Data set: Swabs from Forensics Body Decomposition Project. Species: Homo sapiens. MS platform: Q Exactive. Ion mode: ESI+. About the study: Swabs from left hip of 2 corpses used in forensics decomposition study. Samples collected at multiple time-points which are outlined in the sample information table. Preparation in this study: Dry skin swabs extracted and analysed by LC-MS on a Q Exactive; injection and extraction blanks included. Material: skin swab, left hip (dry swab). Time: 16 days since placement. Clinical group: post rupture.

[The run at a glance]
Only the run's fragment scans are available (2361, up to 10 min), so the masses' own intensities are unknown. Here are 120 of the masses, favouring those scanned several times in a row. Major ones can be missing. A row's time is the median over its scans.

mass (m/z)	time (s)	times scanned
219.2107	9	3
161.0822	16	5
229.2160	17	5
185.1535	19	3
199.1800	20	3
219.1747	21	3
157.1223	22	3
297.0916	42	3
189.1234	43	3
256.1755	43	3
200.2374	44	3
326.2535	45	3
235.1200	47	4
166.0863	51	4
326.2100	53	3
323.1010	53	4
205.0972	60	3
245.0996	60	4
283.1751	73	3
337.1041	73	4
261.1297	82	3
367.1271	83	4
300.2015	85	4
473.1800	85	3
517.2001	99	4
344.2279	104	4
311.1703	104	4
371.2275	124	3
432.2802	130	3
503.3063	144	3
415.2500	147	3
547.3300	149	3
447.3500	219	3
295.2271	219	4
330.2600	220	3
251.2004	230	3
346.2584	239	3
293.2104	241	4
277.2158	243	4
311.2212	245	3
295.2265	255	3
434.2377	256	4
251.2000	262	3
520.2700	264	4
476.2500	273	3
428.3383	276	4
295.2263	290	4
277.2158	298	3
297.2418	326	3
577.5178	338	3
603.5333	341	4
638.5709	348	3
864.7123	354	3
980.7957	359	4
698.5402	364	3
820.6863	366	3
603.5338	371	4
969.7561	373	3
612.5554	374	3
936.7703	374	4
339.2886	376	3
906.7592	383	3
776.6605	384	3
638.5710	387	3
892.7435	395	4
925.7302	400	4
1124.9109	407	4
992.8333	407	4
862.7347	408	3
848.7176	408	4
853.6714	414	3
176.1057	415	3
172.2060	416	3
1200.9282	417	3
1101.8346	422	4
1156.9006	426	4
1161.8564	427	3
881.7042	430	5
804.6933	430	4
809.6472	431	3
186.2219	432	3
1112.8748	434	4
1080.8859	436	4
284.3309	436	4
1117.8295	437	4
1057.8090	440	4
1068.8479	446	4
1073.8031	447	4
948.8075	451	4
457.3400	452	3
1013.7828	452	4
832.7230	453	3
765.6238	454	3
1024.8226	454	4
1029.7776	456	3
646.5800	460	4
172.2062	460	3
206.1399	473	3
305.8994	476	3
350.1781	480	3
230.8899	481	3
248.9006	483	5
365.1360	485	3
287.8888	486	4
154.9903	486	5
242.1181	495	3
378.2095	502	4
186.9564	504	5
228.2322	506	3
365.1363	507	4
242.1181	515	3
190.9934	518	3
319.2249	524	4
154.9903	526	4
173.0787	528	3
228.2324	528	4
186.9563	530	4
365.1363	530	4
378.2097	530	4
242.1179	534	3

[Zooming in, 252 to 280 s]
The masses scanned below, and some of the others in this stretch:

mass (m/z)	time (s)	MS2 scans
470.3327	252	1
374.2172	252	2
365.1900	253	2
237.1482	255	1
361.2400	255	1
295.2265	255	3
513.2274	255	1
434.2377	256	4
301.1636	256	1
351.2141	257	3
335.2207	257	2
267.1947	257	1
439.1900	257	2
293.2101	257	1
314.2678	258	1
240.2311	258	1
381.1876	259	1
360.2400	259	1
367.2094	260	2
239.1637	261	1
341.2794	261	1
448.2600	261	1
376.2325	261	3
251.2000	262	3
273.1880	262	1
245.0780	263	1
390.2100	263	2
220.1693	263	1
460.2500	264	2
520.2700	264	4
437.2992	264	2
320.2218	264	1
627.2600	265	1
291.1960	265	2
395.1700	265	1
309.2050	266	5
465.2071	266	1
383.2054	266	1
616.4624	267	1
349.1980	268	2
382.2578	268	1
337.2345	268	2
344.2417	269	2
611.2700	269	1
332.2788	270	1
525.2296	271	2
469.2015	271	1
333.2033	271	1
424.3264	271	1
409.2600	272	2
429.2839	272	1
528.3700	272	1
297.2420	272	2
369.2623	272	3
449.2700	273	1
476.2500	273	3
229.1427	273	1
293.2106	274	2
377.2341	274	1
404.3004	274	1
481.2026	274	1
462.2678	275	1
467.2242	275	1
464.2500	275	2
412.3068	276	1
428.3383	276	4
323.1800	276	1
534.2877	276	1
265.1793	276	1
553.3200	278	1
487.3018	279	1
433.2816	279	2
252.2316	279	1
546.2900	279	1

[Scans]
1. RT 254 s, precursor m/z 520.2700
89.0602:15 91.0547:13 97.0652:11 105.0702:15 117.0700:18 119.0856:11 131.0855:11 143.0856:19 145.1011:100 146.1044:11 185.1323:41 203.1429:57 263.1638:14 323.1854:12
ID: Fragments with one fitting formula: 145.1011 C11H13+, 143.0856 C11H11+, 117.0700 C9H9+, 105.0702 C8H9+, 89.0602 C4H9O2+. Possible markers: 89.0602 (polyethylene glycol unit).

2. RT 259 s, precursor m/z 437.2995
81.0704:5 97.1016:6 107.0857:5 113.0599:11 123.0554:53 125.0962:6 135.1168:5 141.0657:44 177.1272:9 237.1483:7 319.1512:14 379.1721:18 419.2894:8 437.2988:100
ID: Precursor loses H2O to 419.2894. Assigned ions: 419.2894 C24H39N2O4+, 237.1483 C14H21O3+, 177.1272 C12H17O+, 141.0657 C6H9N2O2+, 123.0554 C6H7N2O+, 113.0599 C6H9O2+. Ion C24H41N2O5+, likely [M+H]+ of C24H40N2O5; structure open.

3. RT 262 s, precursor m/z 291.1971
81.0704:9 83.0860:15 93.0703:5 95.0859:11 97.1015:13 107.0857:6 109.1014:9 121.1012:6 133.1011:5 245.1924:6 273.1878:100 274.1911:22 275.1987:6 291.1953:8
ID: Precursor loses H2O to 273.1878. Tentative composition C18H27O3+. A better scan would help confirm this.

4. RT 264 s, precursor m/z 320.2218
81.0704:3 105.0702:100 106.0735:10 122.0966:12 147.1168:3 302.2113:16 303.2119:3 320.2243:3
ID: Assigned ions: 302.2113 C19H28NO2+, 122.0966 C8H12N+, 105.0702 C8H9+. The ion is C19H30NO3+.

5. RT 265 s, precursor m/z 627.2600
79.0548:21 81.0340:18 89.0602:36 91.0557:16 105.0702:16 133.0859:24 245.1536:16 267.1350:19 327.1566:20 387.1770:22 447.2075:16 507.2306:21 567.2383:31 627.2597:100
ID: Precursor loses C2H4O2 to 567.2383. Fragments with one fitting formula: 105.0702 C8H9+, 89.0602 C4H9O2+, 81.0340 C5H5O+, 79.0548 C6H7+. Possible markers: 89.0602 (polyethylene glycol unit).

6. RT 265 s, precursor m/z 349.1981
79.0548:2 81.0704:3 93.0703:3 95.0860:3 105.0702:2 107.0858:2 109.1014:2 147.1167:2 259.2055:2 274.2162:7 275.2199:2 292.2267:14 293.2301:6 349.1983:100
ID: Ion C18H30NaO5+, likely [M+Na]+ of C18H30O5; structure open. A better scan would help confirm this.

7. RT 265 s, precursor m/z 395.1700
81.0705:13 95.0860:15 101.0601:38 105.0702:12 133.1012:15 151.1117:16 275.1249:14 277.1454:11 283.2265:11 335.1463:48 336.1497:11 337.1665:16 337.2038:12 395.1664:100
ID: Fragments with one fitting formula: 105.0702 C8H9+, 101.0601 C5H9O2+, 95.0860 C7H11+, 81.0705 C6H9+.

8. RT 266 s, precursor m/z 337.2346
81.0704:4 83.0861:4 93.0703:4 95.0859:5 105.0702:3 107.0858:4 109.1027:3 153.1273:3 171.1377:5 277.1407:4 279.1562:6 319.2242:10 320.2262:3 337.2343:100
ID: Precursor loses H2O to 319.2242. Fragment formulas: 319.2242 C18H32NaO3+, 279.1562 C14H24NaO4+, 95.0859 C7H11+. A weak lead: FA 18:1;O2, C18H34O4, [M+Na]+.

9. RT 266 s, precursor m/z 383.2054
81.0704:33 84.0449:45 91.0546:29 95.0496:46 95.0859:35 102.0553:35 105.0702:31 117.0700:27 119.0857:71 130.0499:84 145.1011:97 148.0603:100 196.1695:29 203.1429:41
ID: Precursor loses C6H12O6 to 203.1429. Fragment formulas: 203.1429 C14H19O+, 145.1011 C11H13+, 119.0857 C9H11+, 95.0859 C7H11+, 95.0496 C6H7O+, 81.0704 C6H9+. Ion C20H31O7+, likely [M+H]+ of C20H30O7; structure open.

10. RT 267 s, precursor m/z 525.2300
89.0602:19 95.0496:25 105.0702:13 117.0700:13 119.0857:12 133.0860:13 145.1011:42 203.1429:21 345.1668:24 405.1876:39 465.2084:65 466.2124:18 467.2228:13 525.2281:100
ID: Precursor loses C2H4O2 to 465.2084, C6H12O6 to 345.1668. Fragment formulas: 465.2084 C22H34NaO9+, 145.1011 C11H13+. Ion C24H38NaO11+, likely [M+Na]+ of C24H38O11; structure open.

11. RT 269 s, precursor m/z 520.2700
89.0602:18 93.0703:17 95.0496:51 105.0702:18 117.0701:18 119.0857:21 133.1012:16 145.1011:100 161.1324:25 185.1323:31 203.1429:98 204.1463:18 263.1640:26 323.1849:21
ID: Fragments with one fitting formula: 161.1324 C12H17+, 145.1011 C11H13+, 119.0857 C9H11+, 105.0702 C8H9+, 95.0496 C6H7O+.

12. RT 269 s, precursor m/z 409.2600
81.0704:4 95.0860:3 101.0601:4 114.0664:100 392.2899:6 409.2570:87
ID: Formula candidates: C24H33N4O2+, score 0.14.

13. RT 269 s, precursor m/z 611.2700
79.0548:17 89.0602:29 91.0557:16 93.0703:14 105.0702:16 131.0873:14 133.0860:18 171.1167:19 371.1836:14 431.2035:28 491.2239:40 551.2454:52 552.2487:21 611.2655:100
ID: Assigned ions: 551.2454 C26H40NaO11+, 491.2239 C24H36NaO9+. Tentative composition C28H44NaO13+.

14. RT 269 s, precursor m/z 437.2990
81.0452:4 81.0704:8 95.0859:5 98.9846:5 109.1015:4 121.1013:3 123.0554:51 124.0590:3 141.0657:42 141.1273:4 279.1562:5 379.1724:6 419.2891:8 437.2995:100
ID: Precursor loses H2O to 419.2891. Fragment formulas: 419.2891 C24H39N2O4+, 141.0657 C6H9N2O2+, 123.0554 C6H7N2O+, 81.0704 C6H9+. Ion C24H41N2O5+, likely [M+H]+ of C24H40N2O5; structure open.

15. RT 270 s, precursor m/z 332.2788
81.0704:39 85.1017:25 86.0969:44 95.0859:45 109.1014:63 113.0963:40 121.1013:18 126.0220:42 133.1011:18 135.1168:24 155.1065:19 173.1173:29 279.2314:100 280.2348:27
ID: Comes out with scan 8, and together they fit one molecule, C18H34O4, as [M+Na]+ there and [M+NH4]+ here. That would make the ion C18H38NO4+.

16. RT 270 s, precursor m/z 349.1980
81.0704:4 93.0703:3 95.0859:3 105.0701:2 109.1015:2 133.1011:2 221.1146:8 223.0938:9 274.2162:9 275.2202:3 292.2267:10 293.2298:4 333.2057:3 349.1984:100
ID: Assigned product ions: 223.0938 C10H16NaO4+, 221.1146 C11H18NaO3+. Ion C18H30NaO5+, likely [M+Na]+ of C18H30O5; structure open.

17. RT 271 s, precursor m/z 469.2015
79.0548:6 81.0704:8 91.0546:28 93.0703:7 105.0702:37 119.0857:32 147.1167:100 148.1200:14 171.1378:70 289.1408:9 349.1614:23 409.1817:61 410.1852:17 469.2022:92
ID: Precursor loses C2H4O2 to 409.1817. Ion C21H34NaO10+, likely [M+Na]+ of C21H34O10; structure open. Another ion of the same compound would help confirm this.

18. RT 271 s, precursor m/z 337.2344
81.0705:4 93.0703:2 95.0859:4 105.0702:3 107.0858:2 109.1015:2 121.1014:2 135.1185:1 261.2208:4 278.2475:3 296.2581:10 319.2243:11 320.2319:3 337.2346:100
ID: Precursor loses H2O to 319.2243. Fragment formulas: 319.2243 C18H32NaO3+, 95.0859 C7H11+, 81.0705 C6H9+. A weak lead: FA 18:1;O2, C18H34O4, [M+Na]+.

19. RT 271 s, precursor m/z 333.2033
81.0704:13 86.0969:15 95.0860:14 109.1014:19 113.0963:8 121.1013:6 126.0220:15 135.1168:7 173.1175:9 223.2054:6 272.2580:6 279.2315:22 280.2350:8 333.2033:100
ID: Fragments with one fitting formula: 135.1168 C10H15+, 109.1014 C8H13+, 95.0860 C7H11+, 86.0969 C5H12N+, 81.0704 C6H9+. Possible markers: 86.0969 (leucine or isoleucine immonium).

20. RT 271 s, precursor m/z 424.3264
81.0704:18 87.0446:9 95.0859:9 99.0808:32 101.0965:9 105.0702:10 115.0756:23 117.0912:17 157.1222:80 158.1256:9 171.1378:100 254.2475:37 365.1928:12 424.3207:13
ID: Fragments: 171.1378 C10H19O2+, 157.1222 C9H17O2+, 99.0808 C6H11O+. Ion C21H46NO7+, likely [M+NH4]+ of C21H42O7; structure open.

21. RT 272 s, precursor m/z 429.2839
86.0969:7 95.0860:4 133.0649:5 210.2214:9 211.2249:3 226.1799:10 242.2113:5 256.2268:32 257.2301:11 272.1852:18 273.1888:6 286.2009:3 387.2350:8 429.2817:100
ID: Fragments with one fitting formula: 95.0860 C7H11+, 86.0969 C5H12N+. Possible markers: 86.0969 (leucine or isoleucine immonium).

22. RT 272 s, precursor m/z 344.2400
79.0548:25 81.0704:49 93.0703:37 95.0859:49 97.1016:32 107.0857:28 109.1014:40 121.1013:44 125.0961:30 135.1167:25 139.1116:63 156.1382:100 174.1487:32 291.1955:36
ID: Comes out with scan 6, and together they fit one molecule, C18H30O5, as [M+Na]+ there and [M+NH4]+ here. Going by this scan only: Fragments with one fitting formula: 121.1013 C9H13+, 109.1014 C8H13+, 95.0859 C7H11+, 93.0703 C7H9+, 81.0704 C6H9+.

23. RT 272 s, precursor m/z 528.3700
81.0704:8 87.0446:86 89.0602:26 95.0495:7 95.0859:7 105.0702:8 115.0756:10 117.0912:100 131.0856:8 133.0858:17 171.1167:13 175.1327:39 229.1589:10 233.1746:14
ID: Fragments with one fitting formula: 171.1167 C13H15+, 105.0702 C8H9+, 89.0602 C4H9O2+, 87.0446 C4H7O2+, 81.0704 C6H9+. Possible markers: 89.0602 (polyethylene glycol unit).

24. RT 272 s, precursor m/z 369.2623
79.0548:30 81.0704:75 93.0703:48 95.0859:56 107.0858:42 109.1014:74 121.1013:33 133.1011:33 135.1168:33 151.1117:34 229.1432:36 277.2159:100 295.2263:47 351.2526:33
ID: Precursor loses H2O to 351.2526. Fragments: 277.2159 C18H29O2+, 109.1014 C8H13+, 81.0704 C6H9+. Tentative composition C21H37O5+.

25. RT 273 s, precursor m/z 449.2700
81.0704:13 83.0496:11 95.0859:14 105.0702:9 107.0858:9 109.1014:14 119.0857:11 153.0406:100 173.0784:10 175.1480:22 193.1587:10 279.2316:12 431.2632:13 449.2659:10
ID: Fragments with one fitting formula: 119.0857 C9H11+, 109.1014 C8H13+, 95.0859 C7H11+, 83.0496 C5H7O+, 81.0704 C6H9+.

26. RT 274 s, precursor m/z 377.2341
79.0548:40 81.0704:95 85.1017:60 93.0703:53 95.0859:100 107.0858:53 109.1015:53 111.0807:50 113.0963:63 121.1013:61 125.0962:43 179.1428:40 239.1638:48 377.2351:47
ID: Fragments with one fitting formula: 121.1013 C9H13+, 95.0859 C7H11+, 93.0703 C7H9+, 85.1017 C6H13+, 81.0704 C6H9+. Formula candidates: C19H37O5S+, score 0.14.

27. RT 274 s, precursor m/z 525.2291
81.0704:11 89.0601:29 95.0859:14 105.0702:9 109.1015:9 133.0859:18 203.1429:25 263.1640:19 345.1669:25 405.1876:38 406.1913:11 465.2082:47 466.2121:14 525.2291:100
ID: Precursor loses C2H4O2 to 465.2082, C6H12O6 to 345.1669. Assigned product ions: 465.2082 C22H34NaO9+, 405.1876 C20H30NaO7+, 345.1669 C18H26NaO5+, 263.1640 C16H23O3+, 203.1429 C14H19O+, 89.0601 C4H9O2+. Ion C24H38NaO11+, likely [M+Na]+ of C24H38O11; structure open.

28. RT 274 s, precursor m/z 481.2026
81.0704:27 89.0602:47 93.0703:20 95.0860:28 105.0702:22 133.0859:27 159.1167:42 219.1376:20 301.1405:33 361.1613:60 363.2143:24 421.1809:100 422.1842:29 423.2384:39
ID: Precursor loses C2H4O2 to 421.1809, C6H12O6 to 301.1405. Ion C22H34NaO10+, likely [M+Na]+ of C22H34O10; structure open. Another ion of the same compound would help confirm this.

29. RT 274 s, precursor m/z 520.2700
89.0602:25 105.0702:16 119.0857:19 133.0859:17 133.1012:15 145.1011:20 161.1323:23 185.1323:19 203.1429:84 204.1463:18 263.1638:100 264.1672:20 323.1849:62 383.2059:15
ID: Fragments with one fitting formula: 161.1323 C12H17+, 145.1011 C11H13+, 119.0857 C9H11+, 105.0702 C8H9+, 89.0602 C4H9O2+. Possible markers: 89.0602 (polyethylene glycol unit).

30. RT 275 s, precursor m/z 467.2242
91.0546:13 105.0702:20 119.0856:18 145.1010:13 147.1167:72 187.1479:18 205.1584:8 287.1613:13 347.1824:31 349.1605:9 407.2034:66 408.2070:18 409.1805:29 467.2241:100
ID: Precursor loses C2H4O2 to 407.2034, C6H12O6 to 287.1613. Assigned product ions: 407.2034 C20H32NaO7+, 147.1167 C11H15+. Ion C22H36NaO9+, likely [M+Na]+ of C22H36O9; structure open.

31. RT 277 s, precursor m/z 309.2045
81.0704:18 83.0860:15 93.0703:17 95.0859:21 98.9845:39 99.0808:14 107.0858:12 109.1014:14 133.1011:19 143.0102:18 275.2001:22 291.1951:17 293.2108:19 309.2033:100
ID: Precursor loses H2O to 291.1951. Fragments with one fitting formula: 109.1014 C8H13+, 95.0859 C7H11+, 93.0703 C7H9+, 83.0860 C6H11+, 81.0704 C6H9+.

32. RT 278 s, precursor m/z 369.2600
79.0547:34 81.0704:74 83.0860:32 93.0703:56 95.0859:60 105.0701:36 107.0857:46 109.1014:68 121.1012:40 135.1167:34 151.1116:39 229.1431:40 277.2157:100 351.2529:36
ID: Peaks explained: 277.2157 C18H29O2+, 109.1014 C8H13+, 95.0859 C7H11+, 81.0704 C6H9+. Tentative composition C21H37O5+.

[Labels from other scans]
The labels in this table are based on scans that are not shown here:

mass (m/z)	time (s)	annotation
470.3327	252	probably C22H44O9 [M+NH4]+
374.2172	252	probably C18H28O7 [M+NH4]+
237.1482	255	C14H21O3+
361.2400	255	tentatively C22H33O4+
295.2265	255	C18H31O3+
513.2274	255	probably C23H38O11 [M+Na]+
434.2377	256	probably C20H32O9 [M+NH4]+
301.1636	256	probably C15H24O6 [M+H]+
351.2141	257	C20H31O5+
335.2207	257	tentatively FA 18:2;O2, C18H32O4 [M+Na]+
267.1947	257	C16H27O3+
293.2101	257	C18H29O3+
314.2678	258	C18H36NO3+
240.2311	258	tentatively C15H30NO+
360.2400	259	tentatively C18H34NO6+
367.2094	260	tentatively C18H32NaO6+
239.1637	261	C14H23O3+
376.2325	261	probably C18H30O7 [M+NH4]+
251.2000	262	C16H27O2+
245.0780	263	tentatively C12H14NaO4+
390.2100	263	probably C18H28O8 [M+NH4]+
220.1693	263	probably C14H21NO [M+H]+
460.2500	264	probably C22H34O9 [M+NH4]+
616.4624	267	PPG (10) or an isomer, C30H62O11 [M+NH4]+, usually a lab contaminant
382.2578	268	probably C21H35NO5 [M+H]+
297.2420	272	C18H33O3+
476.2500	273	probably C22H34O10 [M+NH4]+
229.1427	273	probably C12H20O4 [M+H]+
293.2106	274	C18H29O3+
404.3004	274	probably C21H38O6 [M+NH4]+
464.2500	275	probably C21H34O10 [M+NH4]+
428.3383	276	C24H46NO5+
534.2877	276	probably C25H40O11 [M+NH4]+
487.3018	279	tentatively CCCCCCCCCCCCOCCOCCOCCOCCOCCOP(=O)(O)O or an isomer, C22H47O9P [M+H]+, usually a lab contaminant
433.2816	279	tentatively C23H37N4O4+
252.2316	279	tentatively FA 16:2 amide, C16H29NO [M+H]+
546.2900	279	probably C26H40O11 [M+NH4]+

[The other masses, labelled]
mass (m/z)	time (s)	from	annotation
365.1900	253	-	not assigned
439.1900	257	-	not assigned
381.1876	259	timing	probably [M+Na]+ of the molecule that gives 376.2325 (C18H30O7)
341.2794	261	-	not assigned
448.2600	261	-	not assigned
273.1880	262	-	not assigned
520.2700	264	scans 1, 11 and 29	not assigned
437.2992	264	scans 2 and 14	probably C24H40N2O5 [M+H]+
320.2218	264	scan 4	C19H30NO3+
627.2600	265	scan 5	not assigned
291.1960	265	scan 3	tentatively C18H27O3+
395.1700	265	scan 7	not assigned
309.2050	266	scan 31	not assigned
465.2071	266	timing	probably [M+Na]+ of the molecule that gives 460.2500 (C22H34O9)
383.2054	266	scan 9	probably C20H30O7 [M+H]+
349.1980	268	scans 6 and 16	probably C18H30O5 [M+Na]+
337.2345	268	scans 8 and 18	tentatively FA 18:1;O2, C18H34O4 [M+Na]+
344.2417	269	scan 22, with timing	probably [M+NH4]+ of the molecule that gives 349.1980 (C18H30O5)
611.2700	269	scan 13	tentatively C28H44NaO13+
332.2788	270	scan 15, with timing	probably [M+NH4]+ of the molecule that gives 337.2345 (tentatively FA 18:1;O2)
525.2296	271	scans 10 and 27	probably C24H38O11 [M+Na]+
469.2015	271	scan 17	probably C21H34O10 [M+Na]+
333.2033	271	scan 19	not assigned
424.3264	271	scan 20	probably C21H42O7 [M+NH4]+
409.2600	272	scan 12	not assigned
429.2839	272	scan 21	not assigned
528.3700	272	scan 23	not assigned
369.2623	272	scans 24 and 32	tentatively C21H37O5+
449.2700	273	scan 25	not assigned
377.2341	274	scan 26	not assigned
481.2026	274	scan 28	probably C22H34O10 [M+Na]+
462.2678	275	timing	probably [M+NH4]+ of the molecule that gives 467.2242 (C22H36O9)
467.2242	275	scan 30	probably C22H36O9 [M+Na]+
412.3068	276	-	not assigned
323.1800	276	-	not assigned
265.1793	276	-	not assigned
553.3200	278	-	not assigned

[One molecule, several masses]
- At 261 s, 2 masses probably come from one molecule, C18H30O7: 376.2325 [M+NH4]+ and 381.1876 [M+Na]+.
- At 264 s, 2 masses probably come from one molecule, C22H34O9: 460.2500 [M+NH4]+ and 465.2071 [M+Na]+.
- At 268 s, 2 masses probably come from one molecule, C18H30O5: 349.1980 [M+Na]+ and 344.2417 [M+NH4]+.
- At 268 s, 2 masses probably come from one molecule, tentatively FA 18:1;O2 (C18H34O4): 337.2345 [M+Na]+ and 332.2788 [M+NH4]+.
- At 275 s, 2 masses probably come from one molecule, C22H36O9: 467.2242 [M+Na]+ and 462.2678 [M+NH4]+.